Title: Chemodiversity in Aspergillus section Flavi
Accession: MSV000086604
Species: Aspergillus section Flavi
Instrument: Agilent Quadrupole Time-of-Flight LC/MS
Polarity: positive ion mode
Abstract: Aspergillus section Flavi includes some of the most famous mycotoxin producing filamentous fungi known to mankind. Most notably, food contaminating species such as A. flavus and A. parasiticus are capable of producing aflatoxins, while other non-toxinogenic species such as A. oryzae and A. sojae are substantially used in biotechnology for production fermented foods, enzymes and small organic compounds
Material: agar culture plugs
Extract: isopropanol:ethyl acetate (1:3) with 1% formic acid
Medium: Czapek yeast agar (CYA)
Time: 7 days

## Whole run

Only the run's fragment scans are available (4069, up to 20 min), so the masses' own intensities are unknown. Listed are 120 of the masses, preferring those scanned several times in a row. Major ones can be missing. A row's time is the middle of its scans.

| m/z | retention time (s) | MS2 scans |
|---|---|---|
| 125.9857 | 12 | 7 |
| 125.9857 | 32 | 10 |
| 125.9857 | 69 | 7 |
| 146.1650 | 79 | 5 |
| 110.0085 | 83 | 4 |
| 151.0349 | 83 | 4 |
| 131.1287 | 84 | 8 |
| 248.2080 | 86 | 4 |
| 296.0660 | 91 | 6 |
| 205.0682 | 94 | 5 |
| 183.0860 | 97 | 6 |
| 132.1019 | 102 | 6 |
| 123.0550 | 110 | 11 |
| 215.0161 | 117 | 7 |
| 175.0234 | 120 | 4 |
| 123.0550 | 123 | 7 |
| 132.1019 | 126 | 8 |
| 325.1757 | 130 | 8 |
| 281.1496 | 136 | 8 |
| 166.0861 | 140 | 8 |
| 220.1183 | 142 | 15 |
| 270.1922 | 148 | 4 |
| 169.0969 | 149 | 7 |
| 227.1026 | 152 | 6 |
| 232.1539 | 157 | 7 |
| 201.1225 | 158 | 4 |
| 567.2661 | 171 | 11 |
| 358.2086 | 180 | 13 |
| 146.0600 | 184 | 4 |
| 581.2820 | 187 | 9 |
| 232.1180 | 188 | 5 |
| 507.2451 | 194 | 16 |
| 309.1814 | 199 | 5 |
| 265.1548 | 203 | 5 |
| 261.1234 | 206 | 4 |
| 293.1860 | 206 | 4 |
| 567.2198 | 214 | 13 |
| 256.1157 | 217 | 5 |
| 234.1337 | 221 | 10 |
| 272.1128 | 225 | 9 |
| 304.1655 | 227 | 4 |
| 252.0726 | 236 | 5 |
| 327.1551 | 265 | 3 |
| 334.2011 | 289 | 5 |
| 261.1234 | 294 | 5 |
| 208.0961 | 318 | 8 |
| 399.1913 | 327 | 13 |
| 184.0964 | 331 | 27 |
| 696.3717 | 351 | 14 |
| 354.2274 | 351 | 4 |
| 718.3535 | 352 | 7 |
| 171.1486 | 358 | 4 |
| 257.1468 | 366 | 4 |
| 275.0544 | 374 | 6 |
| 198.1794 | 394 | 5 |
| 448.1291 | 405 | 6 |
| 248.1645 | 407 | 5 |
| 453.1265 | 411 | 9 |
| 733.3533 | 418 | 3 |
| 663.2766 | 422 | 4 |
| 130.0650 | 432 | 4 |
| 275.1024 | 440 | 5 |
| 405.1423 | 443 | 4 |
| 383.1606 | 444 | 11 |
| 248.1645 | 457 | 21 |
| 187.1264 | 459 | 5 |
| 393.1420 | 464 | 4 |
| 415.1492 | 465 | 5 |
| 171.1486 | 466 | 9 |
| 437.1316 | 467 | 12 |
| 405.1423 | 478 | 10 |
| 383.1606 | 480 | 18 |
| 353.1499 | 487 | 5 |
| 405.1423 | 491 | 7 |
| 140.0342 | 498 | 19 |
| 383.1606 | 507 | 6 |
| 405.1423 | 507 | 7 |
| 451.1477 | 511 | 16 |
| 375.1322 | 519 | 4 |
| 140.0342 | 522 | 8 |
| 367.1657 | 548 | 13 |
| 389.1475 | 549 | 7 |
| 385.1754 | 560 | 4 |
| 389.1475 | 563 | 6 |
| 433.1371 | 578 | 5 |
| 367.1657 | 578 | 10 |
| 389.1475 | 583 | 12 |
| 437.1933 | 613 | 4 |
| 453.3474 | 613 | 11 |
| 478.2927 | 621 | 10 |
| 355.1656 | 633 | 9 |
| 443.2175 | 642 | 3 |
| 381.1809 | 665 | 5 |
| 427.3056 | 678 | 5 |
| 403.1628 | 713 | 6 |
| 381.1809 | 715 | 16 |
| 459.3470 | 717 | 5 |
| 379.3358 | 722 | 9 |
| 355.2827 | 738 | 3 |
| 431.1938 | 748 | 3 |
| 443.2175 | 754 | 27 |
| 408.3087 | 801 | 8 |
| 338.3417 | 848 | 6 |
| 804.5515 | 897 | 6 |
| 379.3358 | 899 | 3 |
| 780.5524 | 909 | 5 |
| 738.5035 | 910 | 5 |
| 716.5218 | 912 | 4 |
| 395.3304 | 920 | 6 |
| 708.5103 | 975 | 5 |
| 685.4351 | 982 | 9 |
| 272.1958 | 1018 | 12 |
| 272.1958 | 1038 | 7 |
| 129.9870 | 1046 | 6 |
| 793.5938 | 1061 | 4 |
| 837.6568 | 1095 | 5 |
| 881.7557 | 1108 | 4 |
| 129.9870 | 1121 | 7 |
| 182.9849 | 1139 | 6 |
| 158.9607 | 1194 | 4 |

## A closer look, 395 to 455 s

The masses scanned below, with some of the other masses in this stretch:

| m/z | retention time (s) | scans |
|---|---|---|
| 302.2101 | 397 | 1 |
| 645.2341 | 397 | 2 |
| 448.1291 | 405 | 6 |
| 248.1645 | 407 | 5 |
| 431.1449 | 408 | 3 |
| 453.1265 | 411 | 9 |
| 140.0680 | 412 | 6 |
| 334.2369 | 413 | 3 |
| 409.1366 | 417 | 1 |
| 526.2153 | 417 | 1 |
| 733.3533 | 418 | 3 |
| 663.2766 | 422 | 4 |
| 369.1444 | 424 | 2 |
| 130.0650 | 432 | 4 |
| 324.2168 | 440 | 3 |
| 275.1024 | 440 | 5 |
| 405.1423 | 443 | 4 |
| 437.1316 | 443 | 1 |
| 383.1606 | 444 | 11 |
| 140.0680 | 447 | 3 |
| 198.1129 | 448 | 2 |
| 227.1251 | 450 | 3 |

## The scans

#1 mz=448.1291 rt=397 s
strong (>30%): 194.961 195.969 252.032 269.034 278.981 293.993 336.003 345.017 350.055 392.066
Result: Neutral losses: C4H8 to 392.066.

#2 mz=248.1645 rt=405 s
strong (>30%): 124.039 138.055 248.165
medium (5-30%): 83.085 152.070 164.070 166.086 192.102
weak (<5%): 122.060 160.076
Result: Likely formula C15H21NO2 ([M+H]+, ion C15H22NO2+). (p = 0.97).
Peak formulas, by exact mass: 83.085 C6H11+; 124.039 C6H6NO2+; 138.055 C7H8NO2+; 152.070 C8H10NO2+ (C7H12 lost); 164.070 C9H10NO2+ (C6H12 lost); 166.086 C9H12NO2+ (C6H10 lost); 192.102 C11H14NO2+ (C4H8 lost); 248.165 C15H22NO2+ precursor
Structure candidates for C15H21NO2 [M+H]+, most likely first: 0.16 C=CC1CC(C)CC(C)C1c1c(O)cc[nH]c1=O; 0.07 CC1CCC2C(C1)c1c(cc[nH]c1=O)OC2(C)C; 0.07 CC1CC(C)C2c3c(cc[nH]c3=O)OC(C)C2C1; 0.06 C=CC1CC(C)CC(C)C1c1cn(O)ccc1=O (in silico); 0.64 not listed

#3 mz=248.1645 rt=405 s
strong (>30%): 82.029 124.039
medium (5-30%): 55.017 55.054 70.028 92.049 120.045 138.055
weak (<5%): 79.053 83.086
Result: Likely formula C15H21NO2 ([M+H]+, ion C15H22NO2+). (p = 0.97).
Peak formulas, by exact mass: 55.017 C3H3O+; 55.054 C4H7+; 70.028 C3H4NO+; 79.053 C6H7+; 82.029 C4H4NO+; 83.086 C6H11+; 92.049 C6H6N+; 120.045 C7H6NO+; 124.039 C6H6NO2+; 138.055 C7H8NO2+
Structure candidates for C15H21NO2 [M+H]+, most likely first: 0.09 CC1CC(C)C2c3c(cc[nH]c3=O)OC(C)C2C1; 0.07 C=CC1CC(C)CC(C)C1c1c(O)cc[nH]c1=O; 0.04 C=CC1CC(C)CC(C)C1c1cn(O)ccc1=O (in silico); 0.04 CC1CCC2C(C1)c1c(cc[nH]c1=O)OC2(C)C; 0.76 not listed

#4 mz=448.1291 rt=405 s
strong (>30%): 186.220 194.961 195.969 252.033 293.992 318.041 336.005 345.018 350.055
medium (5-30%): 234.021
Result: Not annotated.

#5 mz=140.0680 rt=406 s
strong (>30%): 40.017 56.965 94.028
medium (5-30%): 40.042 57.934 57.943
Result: Ion formula probably C5H11NNaO2+. A better scan would help confirm this.

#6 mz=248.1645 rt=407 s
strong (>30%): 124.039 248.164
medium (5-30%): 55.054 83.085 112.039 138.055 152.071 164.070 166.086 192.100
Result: Likely formula C15H21NO2 ([M+H]+, ion C15H22NO2+). (p = 0.97).
Peak formulas, by exact mass: 55.054 C4H7+; 83.085 C6H11+; 112.039 C5H6NO2+; 124.039 C6H6NO2+; 138.055 C7H8NO2+; 152.071 C8H10NO2+ (C7H12 lost); 164.070 C9H10NO2+ (C6H12 lost); 166.086 C9H12NO2+ (C6H10 lost); 248.164 C15H22NO2+ precursor
Structure candidates for C15H21NO2 [M+H]+, most likely first: 0.16 C=CC1CC(C)CC(C)C1c1c(O)cc[nH]c1=O; 0.07 CC1CCC2C(C1)c1c(cc[nH]c1=O)OC2(C)C; 0.07 CC1CC(C)C2c3c(cc[nH]c3=O)OC(C)C2C1; 0.06 C=CC1CC(C)CC(C)C1c1cn(O)ccc1=O (in silico); 0.64 not listed

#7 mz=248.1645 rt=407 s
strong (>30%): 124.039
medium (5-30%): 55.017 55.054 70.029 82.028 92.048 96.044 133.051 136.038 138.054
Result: Likely formula C15H21NO2 ([M+H]+, ion C15H22NO2+). (p = 0.97).
Peak formulas, by exact mass: 55.017 C3H3O+; 55.054 C4H7+; 70.029 C3H4NO+; 82.028 C4H4NO+; 92.048 C6H6N+; 96.044 C5H6NO+; 124.039 C6H6NO2+; 138.054 C7H8NO2+
Structure candidates for C15H21NO2 [M+H]+, most likely first: 0.09 CC1CC(C)C2c3c(cc[nH]c3=O)OC(C)C2C1; 0.07 C=CC1CC(C)CC(C)C1c1c(O)cc[nH]c1=O; 0.04 C=CC1CC(C)CC(C)C1c1cn(O)ccc1=O (in silico); 0.04 CC1CCC2C(C1)c1c(cc[nH]c1=O)OC2(C)C; 0.76 not listed

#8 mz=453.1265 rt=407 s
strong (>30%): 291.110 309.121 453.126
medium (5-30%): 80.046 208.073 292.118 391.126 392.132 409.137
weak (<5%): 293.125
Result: Likely formula C21H22N2O8 ([M+Na]+, ion C21H22N2NaO8+). Another ion of the same compound would help confirm this. (p = 0.79).
Peak formulas, by exact mass: 80.046 C3H7NNa+; 208.073 C12H11NNaO+; 291.110 C16H16N2NaO2+; 292.118 C15H18NO5+; 293.125 C16H18N2NaO2+; 391.126 C20H20N2NaO5+ (CH2O3 lost); 409.137 C20H22N2NaO6+ (CO2 lost); 453.126 C21H22N2NaO8+ precursor

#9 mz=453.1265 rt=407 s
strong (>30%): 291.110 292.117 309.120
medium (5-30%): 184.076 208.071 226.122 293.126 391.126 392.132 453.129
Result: Likely formula C21H22N2O8 ([M+Na]+, ion C21H22N2NaO8+). Another ion of the same compound would help confirm this. (p = 0.79).
Peak formulas, by exact mass: 226.122 C15H16NO+; 291.110 C16H16N2NaO2+; 292.117 C15H18NO5+; 293.126 C16H18N2NaO2+; 309.120 C16H18N2NaO3+; 391.126 C20H20N2NaO5+ (CH2O3 lost); 453.129 C21H22N2NaO8+ precursor

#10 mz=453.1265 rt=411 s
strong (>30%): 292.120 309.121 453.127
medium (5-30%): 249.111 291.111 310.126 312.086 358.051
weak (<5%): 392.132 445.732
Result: Likely formula C21H22N2O8 ([M+Na]+, ion C21H22N2NaO8+). Another ion of the same compound would help confirm this. (p = 0.79).
Peak formulas, by exact mass: 249.111 C14H17O4+; 291.111 C18H15N2O2+; 292.120 C18H16N2O2+•; 312.086 C17H14NO5+; 358.051 C15H13NNaO8+ (C6H9N lost); 453.127 C21H22N2NaO8+ precursor

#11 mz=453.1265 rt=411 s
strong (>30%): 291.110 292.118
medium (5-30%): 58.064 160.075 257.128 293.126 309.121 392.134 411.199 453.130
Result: Likely formula C21H22N2O8 ([M+Na]+, ion C21H22N2NaO8+). Another ion of the same compound would help confirm this. (p = 0.79).
Peak formulas, by exact mass: 58.064 C3H8N+; 160.075 C10H10NO+; 257.128 C15H17N2O2+; 291.110 C16H16N2NaO2+; 292.118 C15H18NO5+; 293.126 C16H18N2NaO2+; 453.130 C21H22N2NaO8+ precursor

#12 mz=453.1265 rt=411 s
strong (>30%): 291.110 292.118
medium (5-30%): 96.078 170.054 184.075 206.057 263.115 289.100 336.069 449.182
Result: Likely formula C21H22N2O8 ([M+Na]+, ion C21H22N2NaO8+). Another ion of the same compound would help confirm this. (p = 0.79).
Peak formulas, by exact mass: 96.078 C4H11NNa+; 184.075 C12H10NO+; 206.057 C12H9NNaO+; 263.115 C15H16N2NaO+; 291.110 C16H16N2NaO2+; 292.118 C15H18NO5+; 336.069 C13H15NNaO8+

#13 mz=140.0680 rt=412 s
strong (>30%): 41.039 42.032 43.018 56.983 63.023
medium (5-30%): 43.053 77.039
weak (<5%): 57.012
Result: Likely formula C5H11NO2 ([M+Na]+, ion C5H11NNaO2+). A better scan would help confirm this. (p = 0.71).
Peak formulas, by exact mass: 41.039 C3H5+ (C2H6NNaO2 lost); 43.018 C2H3O+ (C3H8NNaO lost); 63.023 C5H3+

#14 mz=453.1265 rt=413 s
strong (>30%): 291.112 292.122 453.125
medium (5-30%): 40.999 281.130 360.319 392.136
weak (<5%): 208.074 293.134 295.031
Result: Likely formula C21H22N2O8 ([M+Na]+, ion C21H22N2NaO8+). Another ion of the same compound would help confirm this. (p = 0.79).
Peak formulas, by exact mass: 40.999 H2NaO+; 208.074 C12H11NNaO+; 291.112 C18H15N2O2+; 295.031 C13H8N2NaO5+; 453.125 C21H22N2NaO8+ precursor

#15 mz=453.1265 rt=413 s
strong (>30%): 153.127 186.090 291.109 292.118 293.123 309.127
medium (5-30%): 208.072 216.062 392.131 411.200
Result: Likely formula C21H22N2O8 ([M+Na]+, ion C21H22N2NaO8+). Another ion of the same compound would help confirm this. (p = 0.78).
Peak formulas, by exact mass: 153.127 C10H17O+; 208.072 C12H11NNaO+; 216.062 C10H11NNaO3+; 291.109 C16H16N2NaO2+; 292.118 C15H18NO5+

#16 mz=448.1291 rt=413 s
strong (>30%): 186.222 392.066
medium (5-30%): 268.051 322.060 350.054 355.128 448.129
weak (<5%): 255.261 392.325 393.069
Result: Formula candidates: C18H28NO8P2+ 0.43. Neutral losses: C4H8 to 392.066.

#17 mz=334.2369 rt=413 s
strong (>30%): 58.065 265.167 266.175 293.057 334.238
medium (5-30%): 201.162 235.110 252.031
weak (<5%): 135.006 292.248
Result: Ion formula probably C20H32NO3+. (p = 0.74).
Peak formulas, by exact mass: 58.065 C3H8N+; 265.167 C15H23NO3+•; 266.175 C15H24NO3+ (C5H8 lost); 334.238 C20H32NO3+ precursor

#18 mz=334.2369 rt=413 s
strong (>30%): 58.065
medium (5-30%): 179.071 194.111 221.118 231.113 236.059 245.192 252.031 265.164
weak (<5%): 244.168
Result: Ion formula probably C20H32NO3+. (p = 0.78).
Peak formulas, by exact mass: 58.065 C3H8N+; 179.071 C10H11O3+; 244.168 C16H22NO+ (C4H10O2 lost)

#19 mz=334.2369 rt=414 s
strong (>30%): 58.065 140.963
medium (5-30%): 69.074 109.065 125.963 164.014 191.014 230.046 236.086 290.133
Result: Ion formula probably C20H32NO3+. (p = 0.83).
Peak formulas, by exact mass: 58.065 C3H8N+; 109.065 C7H9O+

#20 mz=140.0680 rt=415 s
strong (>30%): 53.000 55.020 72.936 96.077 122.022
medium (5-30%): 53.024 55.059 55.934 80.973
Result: Ion formula C5H11NNaO2+; adduct and structure open. A better scan would help confirm this. Much of the strong signal is not assigned to this ion.

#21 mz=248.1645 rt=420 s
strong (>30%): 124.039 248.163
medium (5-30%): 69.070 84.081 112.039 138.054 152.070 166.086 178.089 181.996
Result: Likely formula C15H21NO2 ([M+H]+, ion C15H22NO2+). (p = 0.96).
Peak formulas, by exact mass: 69.070 C5H9+; 84.081 C5H10N+; 112.039 C5H6NO2+; 124.039 C6H6NO2+; 138.054 C7H8NO2+; 152.070 C8H10NO2+ (C7H12 lost); 166.086 C9H12NO2+ (C6H10 lost); 248.163 C15H22NO2+ precursor
Structure candidates for C15H21NO2 [M+H]+, most likely first: 0.16 C=CC1CC(C)CC(C)C1c1c(O)cc[nH]c1=O; 0.07 CC1CCC2C(C1)c1c(cc[nH]c1=O)OC2(C)C; 0.07 CC1CC(C)C2c3c(cc[nH]c3=O)OC(C)C2C1; 0.06 C=CC1CC(C)CC(C)C1c1cn(O)ccc1=O (in silico); 0.64 not listed

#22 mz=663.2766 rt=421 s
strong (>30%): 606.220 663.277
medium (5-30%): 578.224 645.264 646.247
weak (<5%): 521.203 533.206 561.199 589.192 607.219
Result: Formula candidates: C32H43N2O13+ 0.47. Neutral losses: H2O to 645.264.

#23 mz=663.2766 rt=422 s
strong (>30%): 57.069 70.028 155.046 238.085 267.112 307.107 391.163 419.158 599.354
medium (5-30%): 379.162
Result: By mass alone: 70.028 C3H4NO+, 57.069 C4H9+.

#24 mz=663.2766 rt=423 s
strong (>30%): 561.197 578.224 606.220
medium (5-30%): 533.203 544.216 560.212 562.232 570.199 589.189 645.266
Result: No annotation.

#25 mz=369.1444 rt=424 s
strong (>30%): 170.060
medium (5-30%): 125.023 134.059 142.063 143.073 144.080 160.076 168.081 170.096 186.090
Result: Likely formula C20H20N2O5 ([M+H]+, ion C20H21N2O5+). (p = 0.93).
Peak formulas, by exact mass: 125.023 C6H5O3+; 134.059 C8H8NO+; 144.080 C10H10N+; 160.076 C10H10NO+; 168.081 C12H10N+; 170.060 C11H8NO+; 170.096 C12H12N+; 186.090 C12H12NO+

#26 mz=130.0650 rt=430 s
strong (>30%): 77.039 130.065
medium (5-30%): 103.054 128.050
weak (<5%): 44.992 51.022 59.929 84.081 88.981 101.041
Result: Ion formula C9H8N+; adduct and structure open. (p = 1.00).
Peak formulas, by exact mass: 51.022 C4H3+ (C5H5N lost); 77.039 C6H5+ (C3H3N lost); 103.054 C8H7+ (HCN lost); 130.065 C9H8N+ precursor

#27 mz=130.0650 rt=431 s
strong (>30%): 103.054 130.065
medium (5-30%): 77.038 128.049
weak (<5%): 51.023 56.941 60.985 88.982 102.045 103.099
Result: Ion formula C9H8N+; adduct and structure open. (p = 1.00).
Peak formulas, by exact mass: 51.023 C4H3+ (C5H5N lost); 77.038 C6H5+ (C3H3N lost); 103.054 C8H7+ (HCN lost); 130.065 C9H8N+ precursor

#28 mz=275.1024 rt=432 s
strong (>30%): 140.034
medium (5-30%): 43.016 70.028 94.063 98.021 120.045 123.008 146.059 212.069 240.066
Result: Likely formula C14H14N2O4 ([M+H]+, ion C14H15N2O4+). A better scan would help confirm this. (p = 0.80).
Peak formulas, by exact mass: 70.028 C3H4NO+; 120.045 C7H6NO+; 140.034 C6H6NO3+; 146.059 C9H8NO+; 212.069 C13H10NO2+ (CH5NO2 lost)

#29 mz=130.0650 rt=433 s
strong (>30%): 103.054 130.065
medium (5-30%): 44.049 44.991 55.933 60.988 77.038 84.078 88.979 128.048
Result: Ion formula C9H8N+; adduct and structure open. (p = 1.00).
Peak formulas, by exact mass: 77.038 C6H5+ (C3H3N lost); 103.054 C8H7+ (HCN lost); 130.065 C9H8N+ precursor

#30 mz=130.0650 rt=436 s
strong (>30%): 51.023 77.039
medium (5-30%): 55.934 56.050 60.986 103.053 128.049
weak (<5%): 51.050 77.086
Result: Ion formula C9H8N+; adduct and structure open. (p = 1.00).
Peak formulas, by exact mass: 51.023 C4H3+ (C5H5N lost); 77.039 C6H5+ (C3H3N lost)

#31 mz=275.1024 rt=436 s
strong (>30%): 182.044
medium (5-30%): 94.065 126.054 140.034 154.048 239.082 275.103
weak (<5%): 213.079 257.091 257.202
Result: Likely formula C14H14N2O4 ([M+H]+, ion C14H15N2O4+). (p = 0.88).
Peak formulas, by exact mass: 94.065 C6H8N+; 126.054 C6H8NO2+; 140.034 C6H6NO3+; 182.044 C8H8NO4+ (C6H7N lost); 239.082 C14H11N2O2+ (2 H2O lost); 275.103 C14H15N2O4+ precursor

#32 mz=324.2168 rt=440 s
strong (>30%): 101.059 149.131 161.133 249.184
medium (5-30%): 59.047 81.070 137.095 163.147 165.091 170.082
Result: Ion formula probably C18H30NO4+. (p = 0.90).
Peak formulas, by exact mass: 81.070 C6H9+; 101.059 C5H9O2+; 137.095 C9H13O+; 149.131 C11H17+; 161.133 C12H17+; 163.147 C12H19+; 165.091 C10H13O2+; 249.184 C16H25O2+ (C2H5NO2 lost)

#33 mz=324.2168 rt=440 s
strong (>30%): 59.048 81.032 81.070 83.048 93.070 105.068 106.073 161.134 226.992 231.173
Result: Ion formula C18H30NO4+; adduct and structure open. (p = 0.95).
Peak formulas, by exact mass: 59.048 C3H7O+; 81.032 C5H5O+; 81.070 C6H9+; 83.048 C5H7O+; 93.070 C7H9+; 231.173 C16H23O+ (C2H7NO3 lost)

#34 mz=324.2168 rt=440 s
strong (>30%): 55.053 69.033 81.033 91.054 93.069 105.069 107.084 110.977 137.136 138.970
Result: Ion formula C18H30NO4+; adduct and structure open. (p = 0.94).
Peak formulas, by exact mass: 55.053 C4H7+; 69.033 C4H5O+; 81.033 C5H5O+; 91.054 C7H7+; 93.069 C7H9+; 105.069 C8H9+

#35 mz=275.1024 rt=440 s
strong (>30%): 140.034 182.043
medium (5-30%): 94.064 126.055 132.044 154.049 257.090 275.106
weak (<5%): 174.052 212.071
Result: Likely formula C14H14N2O4 ([M+H]+, ion C14H15N2O4+). (p = 0.88).
Peak formulas, by exact mass: 94.064 C6H8N+; 126.055 C6H8NO2+; 132.044 C8H6NO+; 140.034 C6H6NO3+; 154.049 C7H8NO3+; 182.043 C8H8NO4+ (C6H7N lost)

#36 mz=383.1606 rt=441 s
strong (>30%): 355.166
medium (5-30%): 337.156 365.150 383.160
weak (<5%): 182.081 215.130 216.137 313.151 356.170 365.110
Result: Likely formula C21H22N2O5 ([M+H]+, ion C21H23N2O5+). A better scan would help confirm this. (p = 0.91).
Peak formulas, by exact mass: 355.166 C20H23N2O4+ (CO lost); 365.150 C21H21N2O4+ (H2O lost); 383.160 C21H23N2O5+ precursor
Structure candidates for C21H22N2O5 [M+H]+, most likely first: 0.29 3-hydroxysperadine A, CC(O)=C1C(=O)C2C3C(Cc4cccc5c4C3(O)C(=O)N5C)C(C)(C)N2C1=O; 0.71 not listed

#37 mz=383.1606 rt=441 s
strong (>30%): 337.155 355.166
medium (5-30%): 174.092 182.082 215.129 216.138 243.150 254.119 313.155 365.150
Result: Likely formula C21H22N2O5 ([M+H]+, ion C21H23N2O5+). (p = 0.94).
Peak formulas, by exact mass: 216.138 C14H18NO+; 243.150 C15H19N2O+; 313.155 C18H21N2O3+ (C3H2O2 lost); 337.155 C20H21N2O3+ (CH2O2 lost); 355.166 C20H23N2O4+ (CO lost); 365.150 C21H21N2O4+ (H2O lost)

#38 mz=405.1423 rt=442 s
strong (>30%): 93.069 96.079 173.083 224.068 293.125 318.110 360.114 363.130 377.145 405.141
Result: Comes out with scan 36, and the two masses fit one molecule, C21H22N2O5, as [M+H]+ there and [M+Na]+ here. So this ion is probably C21H22N2NaO5+.
Peak formulas, by exact mass: 93.069 C7H9+; 173.083 C11H11NO+•; 224.068 C12H11NNaO2+; 293.125 C16H18N2NaO2+; 363.130 C19H20N2NaO4+ (C2H2O lost); 377.145 C20H22N2NaO4+ (CO lost); 405.141 C21H22N2NaO5+ precursor

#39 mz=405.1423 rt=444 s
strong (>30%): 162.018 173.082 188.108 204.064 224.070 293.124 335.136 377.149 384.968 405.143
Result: Elutes with scan 36, and together they fit one molecule, C21H22N2O5, as [M+H]+ there and [M+Na]+ here. The ion is then C21H22N2NaO5+.
Peak formulas, by exact mass: 204.064 C11H10NO3+; 224.070 C14H10NO2+; 293.124 C16H18N2NaO2+; 335.136 C18H20N2NaO3+ (C3H2O2 lost); 405.143 C21H22N2NaO5+ precursor

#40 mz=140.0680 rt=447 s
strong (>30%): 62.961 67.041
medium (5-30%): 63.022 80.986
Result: Ion formula probably C5H11NNaO2+. A better scan would help confirm this. Much of the strong signal is not assigned to this ion.

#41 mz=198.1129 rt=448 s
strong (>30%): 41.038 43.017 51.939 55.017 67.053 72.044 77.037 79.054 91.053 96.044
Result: Ion formula probably C10H16NO3+. (p = 0.80).
Peak formulas, by exact mass: 41.038 C3H5+; 43.017 C2H3O+; 55.017 C3H3O+; 67.053 C5H7+; 72.044 C3H6NO+; 77.037 C6H5+; 79.054 C6H7+; 91.053 C7H7+; 96.044 C5H6NO+

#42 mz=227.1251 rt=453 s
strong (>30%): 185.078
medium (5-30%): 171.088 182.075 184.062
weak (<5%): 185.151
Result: Ion formula probably C10H20NaO4+. (p = 0.69).
Peak formulas, by exact mass: 185.078 C7H14NaO4+ (C3H6 lost)

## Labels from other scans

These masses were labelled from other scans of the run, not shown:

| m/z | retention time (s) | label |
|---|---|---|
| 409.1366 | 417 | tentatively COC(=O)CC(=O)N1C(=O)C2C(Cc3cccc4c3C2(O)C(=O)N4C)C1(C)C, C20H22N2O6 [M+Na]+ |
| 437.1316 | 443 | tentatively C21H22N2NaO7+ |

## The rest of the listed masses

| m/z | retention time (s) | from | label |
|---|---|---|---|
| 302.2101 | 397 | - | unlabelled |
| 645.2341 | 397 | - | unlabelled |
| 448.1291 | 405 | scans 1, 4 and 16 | unlabelled |
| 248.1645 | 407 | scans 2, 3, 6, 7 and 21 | probably C15H21NO2 [M+H]+ |
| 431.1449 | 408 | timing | probably [M+H]+ of the molecule that gives 453.1265 (C21H22N2O8) |
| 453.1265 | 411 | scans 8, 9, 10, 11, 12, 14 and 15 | probably C21H22N2O8 [M+Na]+ |
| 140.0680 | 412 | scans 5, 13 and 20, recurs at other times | probably C5H11NO2 [M+Na]+ (perhaps background, or a peak's tail) |
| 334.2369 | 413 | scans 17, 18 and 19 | tentatively C20H32NO3+ |
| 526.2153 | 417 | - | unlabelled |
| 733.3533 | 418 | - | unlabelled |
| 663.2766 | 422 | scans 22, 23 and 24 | unlabelled |
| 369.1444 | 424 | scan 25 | probably C20H20N2O5 [M+H]+ |
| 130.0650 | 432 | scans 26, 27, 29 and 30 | C9H8N+ |
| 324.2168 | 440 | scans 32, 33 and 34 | tentatively C18H30NO4+ |
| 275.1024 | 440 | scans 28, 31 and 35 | probably C14H14N2O4 [M+H]+ |
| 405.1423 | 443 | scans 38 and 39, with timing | probably [M+Na]+ of the molecule that gives 383.1606 (C21H22N2O5) |
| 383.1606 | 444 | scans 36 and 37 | probably C21H22N2O5 [M+H]+ |
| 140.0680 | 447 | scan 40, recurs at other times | tentatively C5H11NNaO2+ (the spectrum may be mixed) (perhaps background, or a peak's tail) |
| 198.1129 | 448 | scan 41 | tentatively C10H16NO3+ |
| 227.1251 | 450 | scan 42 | tentatively C10H20NaO4+ |

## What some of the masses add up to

- At 411 s, 2 masses probably come from one molecule, C21H22N2O8: 453.1265 [M+Na]+ and 431.1449 [M+H]+.
- At 444 s, 2 masses probably come from one molecule, C21H22N2O5: 383.1606 [M+H]+ and 405.1423 [M+Na]+.